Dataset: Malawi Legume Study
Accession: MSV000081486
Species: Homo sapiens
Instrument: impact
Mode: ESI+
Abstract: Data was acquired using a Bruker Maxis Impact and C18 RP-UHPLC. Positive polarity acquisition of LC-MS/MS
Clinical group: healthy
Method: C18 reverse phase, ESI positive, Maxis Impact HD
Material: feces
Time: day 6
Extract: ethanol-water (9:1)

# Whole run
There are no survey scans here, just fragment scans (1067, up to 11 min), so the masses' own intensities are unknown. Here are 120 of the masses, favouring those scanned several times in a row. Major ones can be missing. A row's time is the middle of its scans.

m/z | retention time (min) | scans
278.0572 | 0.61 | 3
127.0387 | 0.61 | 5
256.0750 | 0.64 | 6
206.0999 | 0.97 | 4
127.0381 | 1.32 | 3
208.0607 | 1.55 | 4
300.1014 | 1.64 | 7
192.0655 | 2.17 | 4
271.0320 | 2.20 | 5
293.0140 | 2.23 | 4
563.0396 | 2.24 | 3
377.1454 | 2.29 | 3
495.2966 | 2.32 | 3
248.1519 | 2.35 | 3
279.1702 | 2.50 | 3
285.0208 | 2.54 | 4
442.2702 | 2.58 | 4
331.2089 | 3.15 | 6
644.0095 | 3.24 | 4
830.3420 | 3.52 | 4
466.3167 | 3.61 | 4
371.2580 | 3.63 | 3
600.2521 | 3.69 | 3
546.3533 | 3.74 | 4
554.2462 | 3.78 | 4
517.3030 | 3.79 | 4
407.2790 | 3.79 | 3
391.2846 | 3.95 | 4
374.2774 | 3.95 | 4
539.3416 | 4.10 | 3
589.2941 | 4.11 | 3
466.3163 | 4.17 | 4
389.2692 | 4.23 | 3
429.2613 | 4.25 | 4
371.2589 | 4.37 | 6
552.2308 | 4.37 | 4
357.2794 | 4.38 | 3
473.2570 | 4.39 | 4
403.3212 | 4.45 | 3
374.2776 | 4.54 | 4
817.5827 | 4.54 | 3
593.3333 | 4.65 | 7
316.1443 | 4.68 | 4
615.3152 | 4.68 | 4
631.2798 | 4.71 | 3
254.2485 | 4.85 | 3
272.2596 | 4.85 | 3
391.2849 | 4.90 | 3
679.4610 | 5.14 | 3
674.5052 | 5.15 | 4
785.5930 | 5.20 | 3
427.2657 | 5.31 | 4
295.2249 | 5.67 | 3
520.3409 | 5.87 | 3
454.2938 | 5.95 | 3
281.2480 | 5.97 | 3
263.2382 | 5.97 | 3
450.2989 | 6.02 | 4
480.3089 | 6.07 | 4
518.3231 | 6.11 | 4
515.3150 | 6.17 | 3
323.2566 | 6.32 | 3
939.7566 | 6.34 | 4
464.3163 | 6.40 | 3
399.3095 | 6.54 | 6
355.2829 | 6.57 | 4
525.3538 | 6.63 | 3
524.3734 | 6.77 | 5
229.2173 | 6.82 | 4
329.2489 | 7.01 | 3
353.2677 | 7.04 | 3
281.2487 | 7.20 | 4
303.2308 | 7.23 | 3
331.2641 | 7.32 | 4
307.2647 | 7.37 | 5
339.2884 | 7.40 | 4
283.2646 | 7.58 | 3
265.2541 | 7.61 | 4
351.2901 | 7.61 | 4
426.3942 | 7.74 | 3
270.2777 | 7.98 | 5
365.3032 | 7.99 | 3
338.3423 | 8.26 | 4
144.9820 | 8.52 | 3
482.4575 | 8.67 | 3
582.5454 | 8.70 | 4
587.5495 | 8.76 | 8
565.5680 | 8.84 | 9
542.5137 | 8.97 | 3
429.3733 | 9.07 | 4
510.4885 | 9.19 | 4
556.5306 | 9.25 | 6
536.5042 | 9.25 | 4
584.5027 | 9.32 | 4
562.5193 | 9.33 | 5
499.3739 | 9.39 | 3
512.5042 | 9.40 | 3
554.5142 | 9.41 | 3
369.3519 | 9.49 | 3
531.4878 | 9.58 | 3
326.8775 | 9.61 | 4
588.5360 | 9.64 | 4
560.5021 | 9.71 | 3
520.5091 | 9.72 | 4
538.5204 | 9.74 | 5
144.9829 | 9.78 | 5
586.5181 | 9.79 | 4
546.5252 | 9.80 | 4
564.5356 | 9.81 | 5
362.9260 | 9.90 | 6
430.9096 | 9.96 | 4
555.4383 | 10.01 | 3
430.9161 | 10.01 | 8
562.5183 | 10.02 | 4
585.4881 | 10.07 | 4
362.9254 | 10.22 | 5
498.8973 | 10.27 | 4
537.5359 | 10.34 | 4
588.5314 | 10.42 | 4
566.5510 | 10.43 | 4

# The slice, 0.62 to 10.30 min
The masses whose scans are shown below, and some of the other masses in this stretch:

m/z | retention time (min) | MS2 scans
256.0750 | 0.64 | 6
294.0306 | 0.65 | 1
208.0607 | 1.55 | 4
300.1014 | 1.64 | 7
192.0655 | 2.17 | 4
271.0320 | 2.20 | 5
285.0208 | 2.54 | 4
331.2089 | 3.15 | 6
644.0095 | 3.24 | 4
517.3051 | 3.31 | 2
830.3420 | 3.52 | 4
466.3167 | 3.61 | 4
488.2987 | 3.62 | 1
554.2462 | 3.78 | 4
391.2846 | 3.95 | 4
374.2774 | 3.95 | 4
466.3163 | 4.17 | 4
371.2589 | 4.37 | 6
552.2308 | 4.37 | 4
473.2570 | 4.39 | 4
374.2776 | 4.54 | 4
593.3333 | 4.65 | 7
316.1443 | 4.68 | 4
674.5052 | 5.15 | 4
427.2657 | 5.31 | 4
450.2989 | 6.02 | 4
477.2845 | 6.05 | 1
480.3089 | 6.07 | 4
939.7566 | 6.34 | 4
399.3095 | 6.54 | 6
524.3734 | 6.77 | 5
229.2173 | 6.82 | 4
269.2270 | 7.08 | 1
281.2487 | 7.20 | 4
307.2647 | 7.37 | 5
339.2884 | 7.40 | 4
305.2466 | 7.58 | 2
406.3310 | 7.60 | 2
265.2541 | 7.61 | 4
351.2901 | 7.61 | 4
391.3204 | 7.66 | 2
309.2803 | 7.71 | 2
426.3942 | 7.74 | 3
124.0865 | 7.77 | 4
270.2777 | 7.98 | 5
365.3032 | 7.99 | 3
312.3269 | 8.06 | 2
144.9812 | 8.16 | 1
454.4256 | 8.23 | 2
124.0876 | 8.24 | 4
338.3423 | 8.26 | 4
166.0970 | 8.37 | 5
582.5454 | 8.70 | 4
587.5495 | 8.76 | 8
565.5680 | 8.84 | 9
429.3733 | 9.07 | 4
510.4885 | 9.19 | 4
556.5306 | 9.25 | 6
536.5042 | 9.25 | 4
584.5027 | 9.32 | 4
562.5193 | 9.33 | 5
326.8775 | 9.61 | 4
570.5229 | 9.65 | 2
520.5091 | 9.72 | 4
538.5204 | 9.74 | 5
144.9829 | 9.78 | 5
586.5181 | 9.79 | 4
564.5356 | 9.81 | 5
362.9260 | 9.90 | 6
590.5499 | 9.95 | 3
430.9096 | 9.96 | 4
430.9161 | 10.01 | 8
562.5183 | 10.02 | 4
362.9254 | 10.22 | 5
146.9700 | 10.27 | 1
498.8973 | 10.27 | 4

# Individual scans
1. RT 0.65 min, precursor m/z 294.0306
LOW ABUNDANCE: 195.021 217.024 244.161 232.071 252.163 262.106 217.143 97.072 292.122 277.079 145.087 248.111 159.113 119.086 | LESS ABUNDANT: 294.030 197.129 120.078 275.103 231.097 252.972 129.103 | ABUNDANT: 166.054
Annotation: Tentative composition C10H13KN3O3S+. This ion alone may not settle the call.

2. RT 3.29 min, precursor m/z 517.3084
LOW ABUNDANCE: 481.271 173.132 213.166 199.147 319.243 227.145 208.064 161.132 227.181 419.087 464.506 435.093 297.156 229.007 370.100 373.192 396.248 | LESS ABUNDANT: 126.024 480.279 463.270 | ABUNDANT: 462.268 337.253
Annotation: Unassigned.

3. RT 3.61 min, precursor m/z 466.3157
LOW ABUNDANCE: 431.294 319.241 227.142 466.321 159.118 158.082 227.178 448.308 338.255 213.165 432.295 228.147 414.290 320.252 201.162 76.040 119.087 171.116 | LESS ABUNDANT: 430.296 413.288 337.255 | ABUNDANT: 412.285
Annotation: Level 2: glycocholic acid | C26H43NO6 | [M+H]+ | C1CC2C3C(O)CC4CC(O)CCC4(C)C3CC(O)C2(C)C1C(C)CCC(=O)NCC(=O)O. Belongs to Steroids and steroid derivatives.
Peak formulas, by exact mass:
158.082 = C7H12NO3+ (piece *C(C)CCC(=O)NCC(=O)O)
159.118 = C12H15+
213.165 = C16H21+
227.142 = C16H19O+
319.241 = C24H31+
337.255 = C24H33O+
338.255 = C16H36NO6+
412.285 = C26H38NO3+
430.296 = C26H40NO4+
448.308 = C26H42NO5+
466.321 = precursor

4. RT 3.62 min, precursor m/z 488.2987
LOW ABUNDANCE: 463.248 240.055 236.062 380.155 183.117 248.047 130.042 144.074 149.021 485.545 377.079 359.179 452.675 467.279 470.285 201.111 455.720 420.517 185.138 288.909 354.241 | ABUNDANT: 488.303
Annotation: Elutes with scan 3, and together they fit one molecule, C26H43NO6, as [M+H]+ there and [M+Na]+ here. So this ion is probably C26H43NNaO6+.

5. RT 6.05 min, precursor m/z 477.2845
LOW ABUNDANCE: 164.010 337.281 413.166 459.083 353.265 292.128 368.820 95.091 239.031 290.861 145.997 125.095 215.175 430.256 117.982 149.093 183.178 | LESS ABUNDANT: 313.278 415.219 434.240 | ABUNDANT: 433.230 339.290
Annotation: Tentative composition C27H41O7+. This spectrum alone may not be enough to confirm it.

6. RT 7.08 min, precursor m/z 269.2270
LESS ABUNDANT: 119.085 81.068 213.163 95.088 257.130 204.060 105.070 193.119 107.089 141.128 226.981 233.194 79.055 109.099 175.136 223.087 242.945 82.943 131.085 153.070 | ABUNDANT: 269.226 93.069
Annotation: Tentative composition C20H29+.

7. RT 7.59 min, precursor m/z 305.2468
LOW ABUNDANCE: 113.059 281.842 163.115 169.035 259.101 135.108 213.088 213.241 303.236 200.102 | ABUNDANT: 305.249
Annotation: Tentative composition C20H33O2+. This scan alone may not settle the call.

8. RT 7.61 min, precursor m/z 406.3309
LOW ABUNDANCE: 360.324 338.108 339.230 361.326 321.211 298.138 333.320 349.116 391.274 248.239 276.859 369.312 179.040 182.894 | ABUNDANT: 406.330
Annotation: Tentative composition C25H44NO3+.

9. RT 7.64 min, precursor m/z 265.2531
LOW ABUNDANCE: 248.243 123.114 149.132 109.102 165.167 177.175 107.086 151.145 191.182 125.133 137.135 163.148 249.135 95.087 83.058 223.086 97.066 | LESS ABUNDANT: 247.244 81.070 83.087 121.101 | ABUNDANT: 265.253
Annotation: The ion is C18H33O+.

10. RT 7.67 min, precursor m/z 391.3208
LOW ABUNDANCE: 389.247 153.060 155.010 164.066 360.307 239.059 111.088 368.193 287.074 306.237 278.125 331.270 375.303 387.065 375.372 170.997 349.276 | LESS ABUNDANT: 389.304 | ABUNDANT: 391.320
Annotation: Tentative formulas, best first: C25H43O3+, score 0.12.

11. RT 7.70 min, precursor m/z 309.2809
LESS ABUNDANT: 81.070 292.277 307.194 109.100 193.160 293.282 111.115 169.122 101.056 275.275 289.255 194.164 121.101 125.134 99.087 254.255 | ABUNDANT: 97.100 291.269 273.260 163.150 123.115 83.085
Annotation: The ion is C20H37O2+.

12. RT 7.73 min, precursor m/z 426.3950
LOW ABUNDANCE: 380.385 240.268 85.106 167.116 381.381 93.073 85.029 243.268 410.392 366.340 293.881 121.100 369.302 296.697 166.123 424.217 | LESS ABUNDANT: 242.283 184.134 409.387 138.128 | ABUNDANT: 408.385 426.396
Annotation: The ion is C26H52NO3+. This scan alone may not settle the call. (p = 0.96).
Peak formulas, by exact mass:
85.029 = C4H5O2+
138.128 = C9H16N+
166.123 = C10H16NO+
184.134 = C10H18NO2+
240.268 = C16H34N+
243.268 = C16H35O+
366.340 = C23H44NO2+
408.385 = C26H50NO2+
426.396 = precursor

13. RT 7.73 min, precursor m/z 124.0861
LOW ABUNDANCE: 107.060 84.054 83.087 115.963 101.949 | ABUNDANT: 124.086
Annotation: The ion is C6H10N3+. This scan alone may not settle the call.

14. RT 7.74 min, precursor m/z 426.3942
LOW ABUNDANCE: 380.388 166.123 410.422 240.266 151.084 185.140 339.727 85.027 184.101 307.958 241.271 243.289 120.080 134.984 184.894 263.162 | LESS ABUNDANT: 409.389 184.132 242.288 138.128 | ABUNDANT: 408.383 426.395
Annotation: The ion is C26H52NO3+. This scan alone may not settle the call. (p = 0.94).
Peak formulas, by exact mass:
138.128 = C9H16N+
166.123 = C10H16NO+
380.388 = C25H50NO+
408.383 = C26H50NO2+
426.395 = precursor

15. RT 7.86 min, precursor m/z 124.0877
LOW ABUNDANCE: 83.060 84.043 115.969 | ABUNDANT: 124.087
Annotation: Tentative composition C6H10N3+. This scan alone may not settle the call. (p = 0.66).
Peak formulas, by exact mass:
83.060 = C4H7N2+
124.087 = precursor

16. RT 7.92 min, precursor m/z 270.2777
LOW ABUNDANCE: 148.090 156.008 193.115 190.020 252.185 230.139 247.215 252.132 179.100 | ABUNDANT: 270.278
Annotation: The ion is C17H36NO+. This scan alone may not settle the call.

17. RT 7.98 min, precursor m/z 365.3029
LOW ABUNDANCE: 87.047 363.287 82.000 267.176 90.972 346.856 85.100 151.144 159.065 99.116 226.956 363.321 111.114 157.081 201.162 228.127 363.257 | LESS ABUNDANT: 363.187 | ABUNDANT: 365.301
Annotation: Tentative composition C21H42NaO3+. This ion alone may not settle the call.

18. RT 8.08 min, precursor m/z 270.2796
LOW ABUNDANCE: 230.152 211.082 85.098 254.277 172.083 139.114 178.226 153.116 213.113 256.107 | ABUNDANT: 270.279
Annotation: Tentative composition C17H36NO+. This scan alone may not settle the call.

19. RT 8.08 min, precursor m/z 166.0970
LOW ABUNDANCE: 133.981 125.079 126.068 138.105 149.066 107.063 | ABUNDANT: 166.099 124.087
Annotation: Mass differences fit C2H2O to 124.087. Low-mass fragments fit 124.087 C6H10N3+.

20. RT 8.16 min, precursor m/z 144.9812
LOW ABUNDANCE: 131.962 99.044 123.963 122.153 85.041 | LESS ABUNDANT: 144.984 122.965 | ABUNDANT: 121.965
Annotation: Likely inorganic or metal-containing ion. (p = 0.80)

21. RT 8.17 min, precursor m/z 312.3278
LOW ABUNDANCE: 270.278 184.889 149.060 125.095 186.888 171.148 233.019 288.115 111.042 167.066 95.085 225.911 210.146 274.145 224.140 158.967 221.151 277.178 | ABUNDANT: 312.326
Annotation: Tentative composition C20H42NO+. This scan alone may not settle the call.

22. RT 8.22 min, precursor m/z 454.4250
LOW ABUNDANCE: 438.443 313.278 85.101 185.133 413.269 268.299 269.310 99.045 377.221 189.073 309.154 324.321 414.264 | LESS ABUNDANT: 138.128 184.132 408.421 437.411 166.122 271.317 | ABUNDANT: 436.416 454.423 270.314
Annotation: Mass differences fit H2O to 436.416, CH2O2 to 408.421. Low-mass fragments fit 138.128 C9H16N+, 99.045 C5H7O2+, 85.101 C6H13+.

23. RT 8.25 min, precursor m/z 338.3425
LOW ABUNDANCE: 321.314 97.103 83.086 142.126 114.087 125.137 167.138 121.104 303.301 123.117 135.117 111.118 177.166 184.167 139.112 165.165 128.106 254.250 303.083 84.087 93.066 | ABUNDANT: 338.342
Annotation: Likely the lipid FA 22:1 amide (C22H43NO, [M+H]+).

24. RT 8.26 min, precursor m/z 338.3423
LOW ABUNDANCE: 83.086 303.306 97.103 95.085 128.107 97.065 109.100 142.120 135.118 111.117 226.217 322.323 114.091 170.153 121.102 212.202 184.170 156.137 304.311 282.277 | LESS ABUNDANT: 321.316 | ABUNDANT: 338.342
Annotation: A weak lead: FA 22:1 amide, C22H43NO, [M+H]+. (p = 0.50).
Peak formulas, by exact mass:
83.086 = C6H11+
95.085 = C7H11+
97.065 = C6H9O+
111.117 = C8H15+
114.091 = C6H12NO+
121.102 = C9H13+
128.107 = C7H14NO+
135.118 = C10H15+
170.153 = C10H20NO+
184.170 = C11H22NO+
212.202 = C13H26NO+
226.217 = C14H28NO+
303.306 = C22H39+
321.316 = C22H41O+
338.342 = precursor

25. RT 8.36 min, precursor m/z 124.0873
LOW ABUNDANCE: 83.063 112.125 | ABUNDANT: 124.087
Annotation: The ion is C6H10N3+. This scan alone may not settle the call.

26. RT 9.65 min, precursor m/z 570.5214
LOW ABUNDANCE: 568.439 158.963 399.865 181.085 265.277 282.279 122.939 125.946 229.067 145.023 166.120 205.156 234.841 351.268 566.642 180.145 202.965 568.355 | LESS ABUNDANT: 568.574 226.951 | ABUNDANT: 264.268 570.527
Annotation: A weak lead: Cer 38:4;O2, C38H69NO3, [M+H-H2O]+. This scan alone may not settle the call. (p = 0.61).
Peak formulas, by exact mass:
264.268 = C18H34N+
282.279 = C18H36NO+
570.527 = precursor

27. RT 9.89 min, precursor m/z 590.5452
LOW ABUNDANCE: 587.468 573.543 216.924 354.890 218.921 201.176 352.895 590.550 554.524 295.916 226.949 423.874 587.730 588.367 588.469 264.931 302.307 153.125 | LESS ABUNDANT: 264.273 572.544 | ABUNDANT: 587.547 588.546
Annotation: Tentative composition C36H73NNaO3+. This ion alone may not settle the call. Much of the strong signal is not assigned to this ion.

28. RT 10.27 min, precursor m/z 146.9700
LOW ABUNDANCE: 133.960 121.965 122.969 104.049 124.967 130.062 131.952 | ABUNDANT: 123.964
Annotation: Likely inorganic or metal-containing ion. (p = 0.80)

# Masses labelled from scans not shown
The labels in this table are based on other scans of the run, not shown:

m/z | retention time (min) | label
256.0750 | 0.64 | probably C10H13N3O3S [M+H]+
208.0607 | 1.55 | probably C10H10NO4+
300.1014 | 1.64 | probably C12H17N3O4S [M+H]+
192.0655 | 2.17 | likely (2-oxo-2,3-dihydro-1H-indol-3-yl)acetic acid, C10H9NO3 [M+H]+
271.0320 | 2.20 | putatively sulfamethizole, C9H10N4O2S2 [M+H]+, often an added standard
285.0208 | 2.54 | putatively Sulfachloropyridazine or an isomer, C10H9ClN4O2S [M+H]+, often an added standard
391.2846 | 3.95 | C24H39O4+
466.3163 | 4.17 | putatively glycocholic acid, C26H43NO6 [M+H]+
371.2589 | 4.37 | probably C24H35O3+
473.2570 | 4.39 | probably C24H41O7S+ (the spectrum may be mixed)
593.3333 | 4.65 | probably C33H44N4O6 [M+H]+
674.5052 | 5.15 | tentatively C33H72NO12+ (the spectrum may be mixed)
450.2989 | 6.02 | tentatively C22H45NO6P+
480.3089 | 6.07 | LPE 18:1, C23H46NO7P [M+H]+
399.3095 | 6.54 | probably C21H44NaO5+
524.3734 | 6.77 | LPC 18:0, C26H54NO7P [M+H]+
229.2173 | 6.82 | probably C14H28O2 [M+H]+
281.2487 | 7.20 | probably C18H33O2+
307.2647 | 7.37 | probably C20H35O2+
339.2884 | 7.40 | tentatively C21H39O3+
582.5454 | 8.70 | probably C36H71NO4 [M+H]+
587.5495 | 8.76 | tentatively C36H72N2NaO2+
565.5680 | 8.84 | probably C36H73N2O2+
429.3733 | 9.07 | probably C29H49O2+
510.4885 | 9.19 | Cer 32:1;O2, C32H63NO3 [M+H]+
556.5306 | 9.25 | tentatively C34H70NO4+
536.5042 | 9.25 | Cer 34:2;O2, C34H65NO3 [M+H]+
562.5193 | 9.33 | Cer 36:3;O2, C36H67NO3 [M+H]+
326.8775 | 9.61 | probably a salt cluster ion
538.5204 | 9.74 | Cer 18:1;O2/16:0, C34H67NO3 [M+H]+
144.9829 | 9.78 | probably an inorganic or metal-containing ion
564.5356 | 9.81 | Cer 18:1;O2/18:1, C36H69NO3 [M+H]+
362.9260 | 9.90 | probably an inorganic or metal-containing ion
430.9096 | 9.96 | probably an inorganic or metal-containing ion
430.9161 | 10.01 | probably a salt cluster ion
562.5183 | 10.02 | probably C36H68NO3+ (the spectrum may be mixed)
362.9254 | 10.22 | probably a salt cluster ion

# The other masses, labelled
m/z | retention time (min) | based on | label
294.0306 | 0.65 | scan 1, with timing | probably [M+K]+ of the molecule that gives 256.0750 (C10H13N3O3S)
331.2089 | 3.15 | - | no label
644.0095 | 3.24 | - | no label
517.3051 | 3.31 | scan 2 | no label
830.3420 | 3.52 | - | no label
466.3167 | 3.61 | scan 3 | putatively glycocholic acid, C26H43NO6 [M+H]+
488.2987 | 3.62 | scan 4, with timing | probably [M+Na]+ of the molecule that gives 466.3167 (putatively glycocholic acid)
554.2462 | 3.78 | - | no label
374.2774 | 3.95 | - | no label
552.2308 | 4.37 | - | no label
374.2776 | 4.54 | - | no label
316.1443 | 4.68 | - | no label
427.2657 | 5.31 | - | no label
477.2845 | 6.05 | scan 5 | tentatively C27H41O7+
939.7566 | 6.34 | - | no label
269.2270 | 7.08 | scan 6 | tentatively C20H29+
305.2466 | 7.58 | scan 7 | tentatively C20H33O2+
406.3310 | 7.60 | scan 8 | tentatively C25H44NO3+
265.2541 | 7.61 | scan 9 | probably C18H33O+
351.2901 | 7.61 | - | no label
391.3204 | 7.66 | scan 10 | no label
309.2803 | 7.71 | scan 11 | probably C20H37O2+
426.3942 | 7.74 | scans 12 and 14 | probably C26H52NO3+
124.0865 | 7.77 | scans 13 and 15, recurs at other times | probably C6H10N3+ (perhaps background, or a peak's tail)
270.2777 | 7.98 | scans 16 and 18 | probably C17H36NO+
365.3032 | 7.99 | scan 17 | tentatively C21H42NaO3+
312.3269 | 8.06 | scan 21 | tentatively C20H42NO+
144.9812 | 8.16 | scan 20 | probably an inorganic or metal-containing ion
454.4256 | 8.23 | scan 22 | no label
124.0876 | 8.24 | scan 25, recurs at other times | probably C6H10N3+ (perhaps background, or a peak's tail)
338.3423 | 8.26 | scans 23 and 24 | likely FA 22:1 amide, C22H43NO [M+H]+, usually a lab contaminant
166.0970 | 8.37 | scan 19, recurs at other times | no label (perhaps background, or a peak's tail)
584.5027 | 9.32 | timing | probably [M+Na]+ of the molecule that gives 562.5193 (Cer 36:3;O2)
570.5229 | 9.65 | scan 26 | tentatively Cer 38:4;O2, C38H69NO3 [M+H-H2O]+
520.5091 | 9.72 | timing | probably [M+H-H2O]+ of the molecule that gives 538.5204 (Cer 18:1;O2/16:0)
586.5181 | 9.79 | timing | probably [M+Na]+ of the molecule that gives 564.5356 (Cer 18:1;O2/18:1)
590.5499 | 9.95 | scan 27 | tentatively C36H73NNaO3+ (the spectrum may be mixed)
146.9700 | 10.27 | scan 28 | probably an inorganic or metal-containing ion
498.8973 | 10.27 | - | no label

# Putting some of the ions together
- At 0.64 min, 2 masses probably come from one molecule, C10H13N3O3S: 256.0750 [M+H]+ and 294.0306 [M+K]+.
- At 3.61 min, 2 masses probably come from one molecule, putatively glycocholic acid (C26H43NO6): 466.3167 [M+H]+ and 488.2987 [M+Na]+.
- At 9.33 min, 2 masses probably come from one molecule, Cer 36:3;O2 (C36H67NO3): 562.5193 [M+H]+ and 584.5027 [M+Na]+.
- At 9.74 min, 2 masses probably come from one molecule, Cer 18:1;O2/16:0 (C34H67NO3): 538.5204 [M+H]+ and 520.5091 [M+H-H2O]+.
- At 9.81 min, 2 masses probably come from one molecule, Cer 18:1;O2/18:1 (C36H69NO3): 564.5356 [M+H]+ and 586.5181 [M+Na]+.